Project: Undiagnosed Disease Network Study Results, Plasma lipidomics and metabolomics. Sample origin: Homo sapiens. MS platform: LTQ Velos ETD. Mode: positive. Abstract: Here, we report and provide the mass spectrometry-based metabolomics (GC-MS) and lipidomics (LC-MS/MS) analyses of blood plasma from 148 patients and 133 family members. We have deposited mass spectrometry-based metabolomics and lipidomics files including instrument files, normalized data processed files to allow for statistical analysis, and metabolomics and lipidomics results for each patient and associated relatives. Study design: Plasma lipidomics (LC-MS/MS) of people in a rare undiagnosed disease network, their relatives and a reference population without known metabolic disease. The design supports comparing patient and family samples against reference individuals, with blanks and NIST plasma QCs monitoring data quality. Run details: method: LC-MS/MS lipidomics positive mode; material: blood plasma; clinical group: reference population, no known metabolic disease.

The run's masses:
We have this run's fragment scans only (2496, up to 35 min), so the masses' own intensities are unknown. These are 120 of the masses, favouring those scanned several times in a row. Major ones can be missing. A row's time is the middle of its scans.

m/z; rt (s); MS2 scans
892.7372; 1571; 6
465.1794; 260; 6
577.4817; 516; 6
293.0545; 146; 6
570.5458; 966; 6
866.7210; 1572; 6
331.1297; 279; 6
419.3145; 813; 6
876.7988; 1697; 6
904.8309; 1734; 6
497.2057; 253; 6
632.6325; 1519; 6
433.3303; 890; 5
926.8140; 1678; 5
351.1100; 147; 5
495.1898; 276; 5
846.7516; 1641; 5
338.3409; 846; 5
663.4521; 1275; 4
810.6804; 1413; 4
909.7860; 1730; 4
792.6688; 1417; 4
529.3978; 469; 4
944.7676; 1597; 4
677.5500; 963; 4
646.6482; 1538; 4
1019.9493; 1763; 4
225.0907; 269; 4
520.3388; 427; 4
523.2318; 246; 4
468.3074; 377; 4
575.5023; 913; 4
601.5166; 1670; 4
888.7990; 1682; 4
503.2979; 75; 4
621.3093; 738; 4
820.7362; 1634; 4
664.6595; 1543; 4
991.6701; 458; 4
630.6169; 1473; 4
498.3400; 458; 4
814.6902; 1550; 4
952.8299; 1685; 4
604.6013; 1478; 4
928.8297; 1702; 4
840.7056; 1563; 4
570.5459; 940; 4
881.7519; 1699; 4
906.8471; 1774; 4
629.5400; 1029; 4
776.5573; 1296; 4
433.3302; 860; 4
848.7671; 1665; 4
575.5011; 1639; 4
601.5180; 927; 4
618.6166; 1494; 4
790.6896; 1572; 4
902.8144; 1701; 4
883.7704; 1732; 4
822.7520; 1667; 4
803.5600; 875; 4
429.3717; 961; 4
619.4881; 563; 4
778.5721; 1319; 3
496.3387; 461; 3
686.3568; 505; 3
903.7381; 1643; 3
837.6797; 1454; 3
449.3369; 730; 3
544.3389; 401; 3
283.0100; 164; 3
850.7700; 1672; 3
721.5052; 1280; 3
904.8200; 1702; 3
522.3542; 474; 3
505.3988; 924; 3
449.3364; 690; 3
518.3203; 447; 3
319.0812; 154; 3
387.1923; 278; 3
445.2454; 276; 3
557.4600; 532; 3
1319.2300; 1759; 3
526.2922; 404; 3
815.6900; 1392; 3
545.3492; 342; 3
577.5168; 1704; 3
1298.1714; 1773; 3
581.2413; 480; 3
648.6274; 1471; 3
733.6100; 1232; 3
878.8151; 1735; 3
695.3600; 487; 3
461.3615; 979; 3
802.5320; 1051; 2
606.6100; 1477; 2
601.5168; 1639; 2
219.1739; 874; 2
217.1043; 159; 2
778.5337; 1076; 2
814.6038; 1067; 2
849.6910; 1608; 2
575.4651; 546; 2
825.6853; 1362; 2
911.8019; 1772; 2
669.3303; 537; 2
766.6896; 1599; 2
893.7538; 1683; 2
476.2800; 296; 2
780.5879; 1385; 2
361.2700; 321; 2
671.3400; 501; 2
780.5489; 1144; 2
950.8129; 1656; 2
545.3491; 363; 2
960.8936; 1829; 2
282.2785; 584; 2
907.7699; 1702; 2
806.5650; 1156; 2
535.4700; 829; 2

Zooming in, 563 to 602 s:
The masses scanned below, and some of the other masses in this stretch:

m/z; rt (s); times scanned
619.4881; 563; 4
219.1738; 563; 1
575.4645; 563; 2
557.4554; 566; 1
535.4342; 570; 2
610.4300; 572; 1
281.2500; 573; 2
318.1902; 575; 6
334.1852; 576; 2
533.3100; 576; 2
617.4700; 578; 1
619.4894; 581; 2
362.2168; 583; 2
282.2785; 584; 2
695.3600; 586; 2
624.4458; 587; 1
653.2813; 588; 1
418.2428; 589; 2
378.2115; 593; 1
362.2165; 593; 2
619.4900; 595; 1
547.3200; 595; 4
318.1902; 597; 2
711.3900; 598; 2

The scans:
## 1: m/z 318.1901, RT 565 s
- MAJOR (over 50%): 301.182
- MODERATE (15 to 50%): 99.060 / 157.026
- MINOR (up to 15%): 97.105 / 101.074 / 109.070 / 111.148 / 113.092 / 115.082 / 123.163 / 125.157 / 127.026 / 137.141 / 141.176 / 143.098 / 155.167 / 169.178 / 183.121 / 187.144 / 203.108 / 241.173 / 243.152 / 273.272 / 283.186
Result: Tentative composition C15H28NO6+. A better scan would help confirm this. Much of the strong signal is not assigned to this ion.

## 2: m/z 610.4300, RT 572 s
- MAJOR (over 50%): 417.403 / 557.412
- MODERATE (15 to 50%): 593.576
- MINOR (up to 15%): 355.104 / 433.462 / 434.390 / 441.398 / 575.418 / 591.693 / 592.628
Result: The ion is C34H60NO8+. A better scan would help confirm this.

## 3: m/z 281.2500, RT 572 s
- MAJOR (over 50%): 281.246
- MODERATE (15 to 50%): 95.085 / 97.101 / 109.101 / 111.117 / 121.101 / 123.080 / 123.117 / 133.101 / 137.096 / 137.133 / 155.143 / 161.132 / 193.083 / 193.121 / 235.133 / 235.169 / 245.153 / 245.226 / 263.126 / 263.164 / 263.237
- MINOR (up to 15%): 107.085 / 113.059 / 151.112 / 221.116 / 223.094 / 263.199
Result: Formula: undetermined. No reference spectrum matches.

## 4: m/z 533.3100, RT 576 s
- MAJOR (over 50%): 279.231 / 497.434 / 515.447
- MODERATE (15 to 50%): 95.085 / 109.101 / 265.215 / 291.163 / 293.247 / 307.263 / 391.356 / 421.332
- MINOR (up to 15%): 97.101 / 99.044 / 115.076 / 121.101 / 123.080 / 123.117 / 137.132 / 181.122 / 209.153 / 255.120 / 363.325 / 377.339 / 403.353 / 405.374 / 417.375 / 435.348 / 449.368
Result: Tentative composition C30H45O8+. A better scan would help confirm this.

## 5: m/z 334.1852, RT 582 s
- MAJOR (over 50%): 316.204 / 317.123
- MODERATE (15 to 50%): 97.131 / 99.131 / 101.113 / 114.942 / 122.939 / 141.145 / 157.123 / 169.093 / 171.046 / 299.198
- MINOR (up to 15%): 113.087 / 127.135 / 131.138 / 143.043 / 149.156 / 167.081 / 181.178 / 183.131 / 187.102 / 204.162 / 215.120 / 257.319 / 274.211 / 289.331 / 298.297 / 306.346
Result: The ion is C15H28NO7+. A better scan would help confirm this. Much of the strong signal is not assigned to this ion.

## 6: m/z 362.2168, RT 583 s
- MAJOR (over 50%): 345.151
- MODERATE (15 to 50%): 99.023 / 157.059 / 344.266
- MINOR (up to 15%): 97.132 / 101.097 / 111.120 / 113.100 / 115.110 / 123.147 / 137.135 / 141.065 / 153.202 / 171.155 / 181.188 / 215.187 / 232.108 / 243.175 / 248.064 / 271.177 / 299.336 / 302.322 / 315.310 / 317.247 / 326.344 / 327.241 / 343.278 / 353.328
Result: The ion is C17H32NO7+. A better scan would help confirm this.

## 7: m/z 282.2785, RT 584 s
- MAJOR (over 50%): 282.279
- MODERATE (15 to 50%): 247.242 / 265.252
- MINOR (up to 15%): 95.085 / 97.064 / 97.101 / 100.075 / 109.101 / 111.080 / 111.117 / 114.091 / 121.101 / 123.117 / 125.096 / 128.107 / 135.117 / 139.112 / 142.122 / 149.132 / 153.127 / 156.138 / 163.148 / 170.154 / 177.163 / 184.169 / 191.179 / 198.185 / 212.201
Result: Tentatively the lipid FA 18:1 amide (C18H35NO, [M+H]+).
Annotated peaks: m/z 282.279 precursor; m/z 265.252 C18H33O+; m/z 247.242 C18H31+; m/z 212.201 C13H26NO+; m/z 198.185 C12H24NO+; m/z 184.169 C11H22NO+; m/z 170.154 C10H20NO+; m/z 156.138 C9H18NO+; m/z 153.127 C10H17O+; m/z 149.132 C11H17+; m/z 142.122 C8H16NO+; m/z 139.112 C9H15O+; m/z 135.117 C10H15+; m/z 128.107 C7H14NO+; m/z 125.096 C8H13O+; m/z 123.117 C9H15+; m/z 121.101 C9H13+; m/z 114.091 C6H12NO+; m/z 111.117 C8H15+; m/z 111.080 C7H11O+; m/z 109.101 C8H13+; m/z 100.075 C5H10NO+; m/z 97.101 C7H13+; m/z 97.064 C6H9O+; m/z 95.085 C7H11+

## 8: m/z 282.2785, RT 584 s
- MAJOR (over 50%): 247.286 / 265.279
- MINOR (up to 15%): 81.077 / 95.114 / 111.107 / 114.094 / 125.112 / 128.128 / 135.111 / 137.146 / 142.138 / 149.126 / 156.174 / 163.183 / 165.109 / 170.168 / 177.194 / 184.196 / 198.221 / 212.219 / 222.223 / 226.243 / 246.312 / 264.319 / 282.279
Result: Tentative composition C18H36NO+. Much of the strong signal is not assigned to this ion.

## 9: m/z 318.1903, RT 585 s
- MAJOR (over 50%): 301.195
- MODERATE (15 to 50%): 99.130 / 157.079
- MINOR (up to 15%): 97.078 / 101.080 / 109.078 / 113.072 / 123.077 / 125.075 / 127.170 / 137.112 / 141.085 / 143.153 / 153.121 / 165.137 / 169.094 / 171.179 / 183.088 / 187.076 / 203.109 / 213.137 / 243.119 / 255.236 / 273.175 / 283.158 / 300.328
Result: The ion is C15H28NO6+. A better scan would help confirm this. Much of the strong signal is not assigned to this ion.

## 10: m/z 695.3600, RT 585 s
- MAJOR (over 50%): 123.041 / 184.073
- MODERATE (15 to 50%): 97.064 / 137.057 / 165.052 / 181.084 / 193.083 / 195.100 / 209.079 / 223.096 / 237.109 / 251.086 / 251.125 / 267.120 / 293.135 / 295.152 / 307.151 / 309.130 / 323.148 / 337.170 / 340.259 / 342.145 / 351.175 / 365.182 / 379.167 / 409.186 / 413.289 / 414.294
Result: Tentative formulas, best first: C34H56NaO13+, score 0.20. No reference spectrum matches.

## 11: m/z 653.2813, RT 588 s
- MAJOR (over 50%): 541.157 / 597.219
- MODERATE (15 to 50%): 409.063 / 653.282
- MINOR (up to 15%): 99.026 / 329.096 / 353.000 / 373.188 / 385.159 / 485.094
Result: Precursor loses C4H8 to 597.219. Tentative formulas, best first: C36H40F3N2O6+, score 0.45. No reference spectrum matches.

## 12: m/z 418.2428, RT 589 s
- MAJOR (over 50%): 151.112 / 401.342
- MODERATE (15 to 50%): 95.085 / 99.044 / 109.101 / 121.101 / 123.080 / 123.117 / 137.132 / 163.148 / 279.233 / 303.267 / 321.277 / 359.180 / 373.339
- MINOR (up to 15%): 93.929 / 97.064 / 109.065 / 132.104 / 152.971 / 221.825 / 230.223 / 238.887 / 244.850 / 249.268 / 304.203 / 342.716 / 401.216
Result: Tentative composition C20H36NO8+.
Annotated peaks: m/z 401.216 C20H33O8+; m/z 304.203 C19H28O3+•; m/z 279.233 C18H31O2+; m/z 163.148 C12H19+; m/z 151.112 C10H15O+; m/z 137.132 C10H17+; m/z 123.117 C9H15+; m/z 123.080 C8H11O+; m/z 121.101 C9H13+; m/z 109.101 C8H13+; m/z 109.065 C7H9O+; m/z 99.044 C5H7O2+; m/z 97.064 C6H9O+; m/z 95.085 C7H11+

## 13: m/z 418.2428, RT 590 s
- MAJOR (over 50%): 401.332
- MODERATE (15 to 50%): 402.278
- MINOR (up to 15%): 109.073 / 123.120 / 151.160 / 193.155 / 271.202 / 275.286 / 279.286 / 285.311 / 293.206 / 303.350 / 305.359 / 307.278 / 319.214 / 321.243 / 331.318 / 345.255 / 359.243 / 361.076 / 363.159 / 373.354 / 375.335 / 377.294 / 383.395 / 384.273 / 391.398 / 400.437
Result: Tentative composition C20H36NO8+. A better scan would help confirm this. Much of the strong signal is not assigned to this ion.

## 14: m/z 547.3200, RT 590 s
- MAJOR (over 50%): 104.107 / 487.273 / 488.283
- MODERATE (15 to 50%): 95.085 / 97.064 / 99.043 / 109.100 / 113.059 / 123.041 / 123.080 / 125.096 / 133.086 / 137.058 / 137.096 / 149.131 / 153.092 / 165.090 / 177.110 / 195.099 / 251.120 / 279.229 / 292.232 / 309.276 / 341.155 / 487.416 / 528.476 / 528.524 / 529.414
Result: Fragments with one fitting formula: 137.096 C9H13O+, 133.086 C6H13O3+, 125.096 C8H13O+, 113.059 C6H9O2+, 109.100 C8H13+, 104.107 C5H14NO+, 95.085 C7H11+. Formula: undetermined. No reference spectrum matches.

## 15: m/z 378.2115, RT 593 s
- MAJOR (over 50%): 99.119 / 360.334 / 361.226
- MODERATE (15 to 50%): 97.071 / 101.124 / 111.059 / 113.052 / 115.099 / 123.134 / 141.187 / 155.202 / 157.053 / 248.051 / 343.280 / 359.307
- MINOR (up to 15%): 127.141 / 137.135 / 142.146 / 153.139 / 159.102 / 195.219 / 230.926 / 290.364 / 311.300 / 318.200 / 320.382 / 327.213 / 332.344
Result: Fragments with one fitting formula: 159.102 C8H15O3+, 153.139 C9H17N2+. Formula: undetermined. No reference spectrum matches.

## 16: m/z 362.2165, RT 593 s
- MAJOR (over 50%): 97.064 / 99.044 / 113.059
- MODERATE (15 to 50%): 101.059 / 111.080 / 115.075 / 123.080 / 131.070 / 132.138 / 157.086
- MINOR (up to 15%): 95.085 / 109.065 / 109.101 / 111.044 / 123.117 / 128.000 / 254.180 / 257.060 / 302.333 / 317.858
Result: Likely formula C17H28O7 ([M+NH4]+, ion C17H32NO7+).
Annotated peaks: m/z 157.086 C8H13O3+; m/z 131.070 C6H11O3+; m/z 123.117 C9H15+; m/z 123.080 C8H11O+; m/z 115.075 C6H11O2+; m/z 113.059 C6H9O2+; m/z 111.080 C7H11O+; m/z 111.044 C6H7O2+; m/z 109.101 C8H13+; m/z 109.065 C7H9O+; m/z 101.059 C5H9O2+; m/z 99.044 C5H7O2+; m/z 97.064 C6H9O+; m/z 95.085 C7H11+

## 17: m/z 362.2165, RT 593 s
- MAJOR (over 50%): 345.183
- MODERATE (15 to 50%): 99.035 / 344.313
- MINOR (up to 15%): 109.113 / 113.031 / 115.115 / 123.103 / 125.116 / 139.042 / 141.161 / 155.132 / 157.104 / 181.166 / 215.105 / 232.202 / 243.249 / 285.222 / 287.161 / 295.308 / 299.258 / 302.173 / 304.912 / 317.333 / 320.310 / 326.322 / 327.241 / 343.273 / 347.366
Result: The ion is C17H32NO7+. A better scan would help confirm this.

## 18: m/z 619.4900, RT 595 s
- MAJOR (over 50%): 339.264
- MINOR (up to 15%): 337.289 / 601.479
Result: Tentative formulas, best first: C33H67N2O8+, score 0.28. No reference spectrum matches.

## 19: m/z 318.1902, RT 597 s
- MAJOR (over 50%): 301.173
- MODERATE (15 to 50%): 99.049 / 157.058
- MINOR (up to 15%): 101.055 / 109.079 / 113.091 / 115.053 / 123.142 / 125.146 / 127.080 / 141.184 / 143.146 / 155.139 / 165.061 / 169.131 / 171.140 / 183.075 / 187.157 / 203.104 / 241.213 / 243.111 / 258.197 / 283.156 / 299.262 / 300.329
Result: The ion is C15H28NO6+. A better scan would help confirm this. Much of the strong signal is not assigned to this ion.

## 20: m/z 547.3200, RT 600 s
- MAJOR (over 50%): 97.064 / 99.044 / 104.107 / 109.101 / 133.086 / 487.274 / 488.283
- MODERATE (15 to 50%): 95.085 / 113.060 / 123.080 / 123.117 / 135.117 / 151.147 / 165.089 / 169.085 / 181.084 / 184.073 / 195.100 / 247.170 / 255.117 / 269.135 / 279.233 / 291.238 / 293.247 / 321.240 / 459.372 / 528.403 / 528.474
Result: Fragments with one fitting formula: 133.086 C6H13O3+, 123.117 C9H15+, 123.080 C8H11O+, 113.060 C6H9O2+, 109.101 C8H13+, 104.107 C5H14NO+, 99.044 C5H7O2+, 95.085 C7H11+. Formula: undetermined. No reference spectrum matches.

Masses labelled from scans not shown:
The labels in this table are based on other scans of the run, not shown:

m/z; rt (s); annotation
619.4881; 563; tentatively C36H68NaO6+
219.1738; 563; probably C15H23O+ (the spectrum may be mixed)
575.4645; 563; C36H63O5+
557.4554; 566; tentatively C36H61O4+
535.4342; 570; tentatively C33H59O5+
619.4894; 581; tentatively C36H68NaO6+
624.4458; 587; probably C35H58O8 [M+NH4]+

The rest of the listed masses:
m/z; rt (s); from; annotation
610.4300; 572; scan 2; probably C34H60NO8+
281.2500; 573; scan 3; unknown
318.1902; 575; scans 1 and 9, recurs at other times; tentatively C15H28NO6+ (the spectrum may be mixed) (perhaps background, or a peak's tail)
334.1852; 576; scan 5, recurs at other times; probably C15H28NO7+ (the spectrum may be mixed) (perhaps background, or a peak's tail)
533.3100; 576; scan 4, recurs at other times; tentatively C30H45O8+ (perhaps background, or a peak's tail)
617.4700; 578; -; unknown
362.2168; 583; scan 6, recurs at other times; probably C17H32NO7+ (perhaps background, or a peak's tail)
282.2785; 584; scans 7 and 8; tentatively FA 18:1 amide, C18H35NO [M+H]+, usually a lab contaminant
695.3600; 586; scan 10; unknown
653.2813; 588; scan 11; unknown
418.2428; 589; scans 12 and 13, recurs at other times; tentatively C20H36NO8+ (perhaps background, or a peak's tail)
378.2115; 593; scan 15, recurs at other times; unknown (perhaps background, or a peak's tail)
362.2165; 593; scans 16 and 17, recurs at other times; probably C17H28O7 [M+NH4]+ (perhaps background, or a peak's tail)
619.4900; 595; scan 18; unknown
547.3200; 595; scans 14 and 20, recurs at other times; unknown (perhaps background, or a peak's tail)
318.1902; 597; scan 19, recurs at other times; probably C15H28NO6+ (the spectrum may be mixed) (perhaps background, or a peak's tail)
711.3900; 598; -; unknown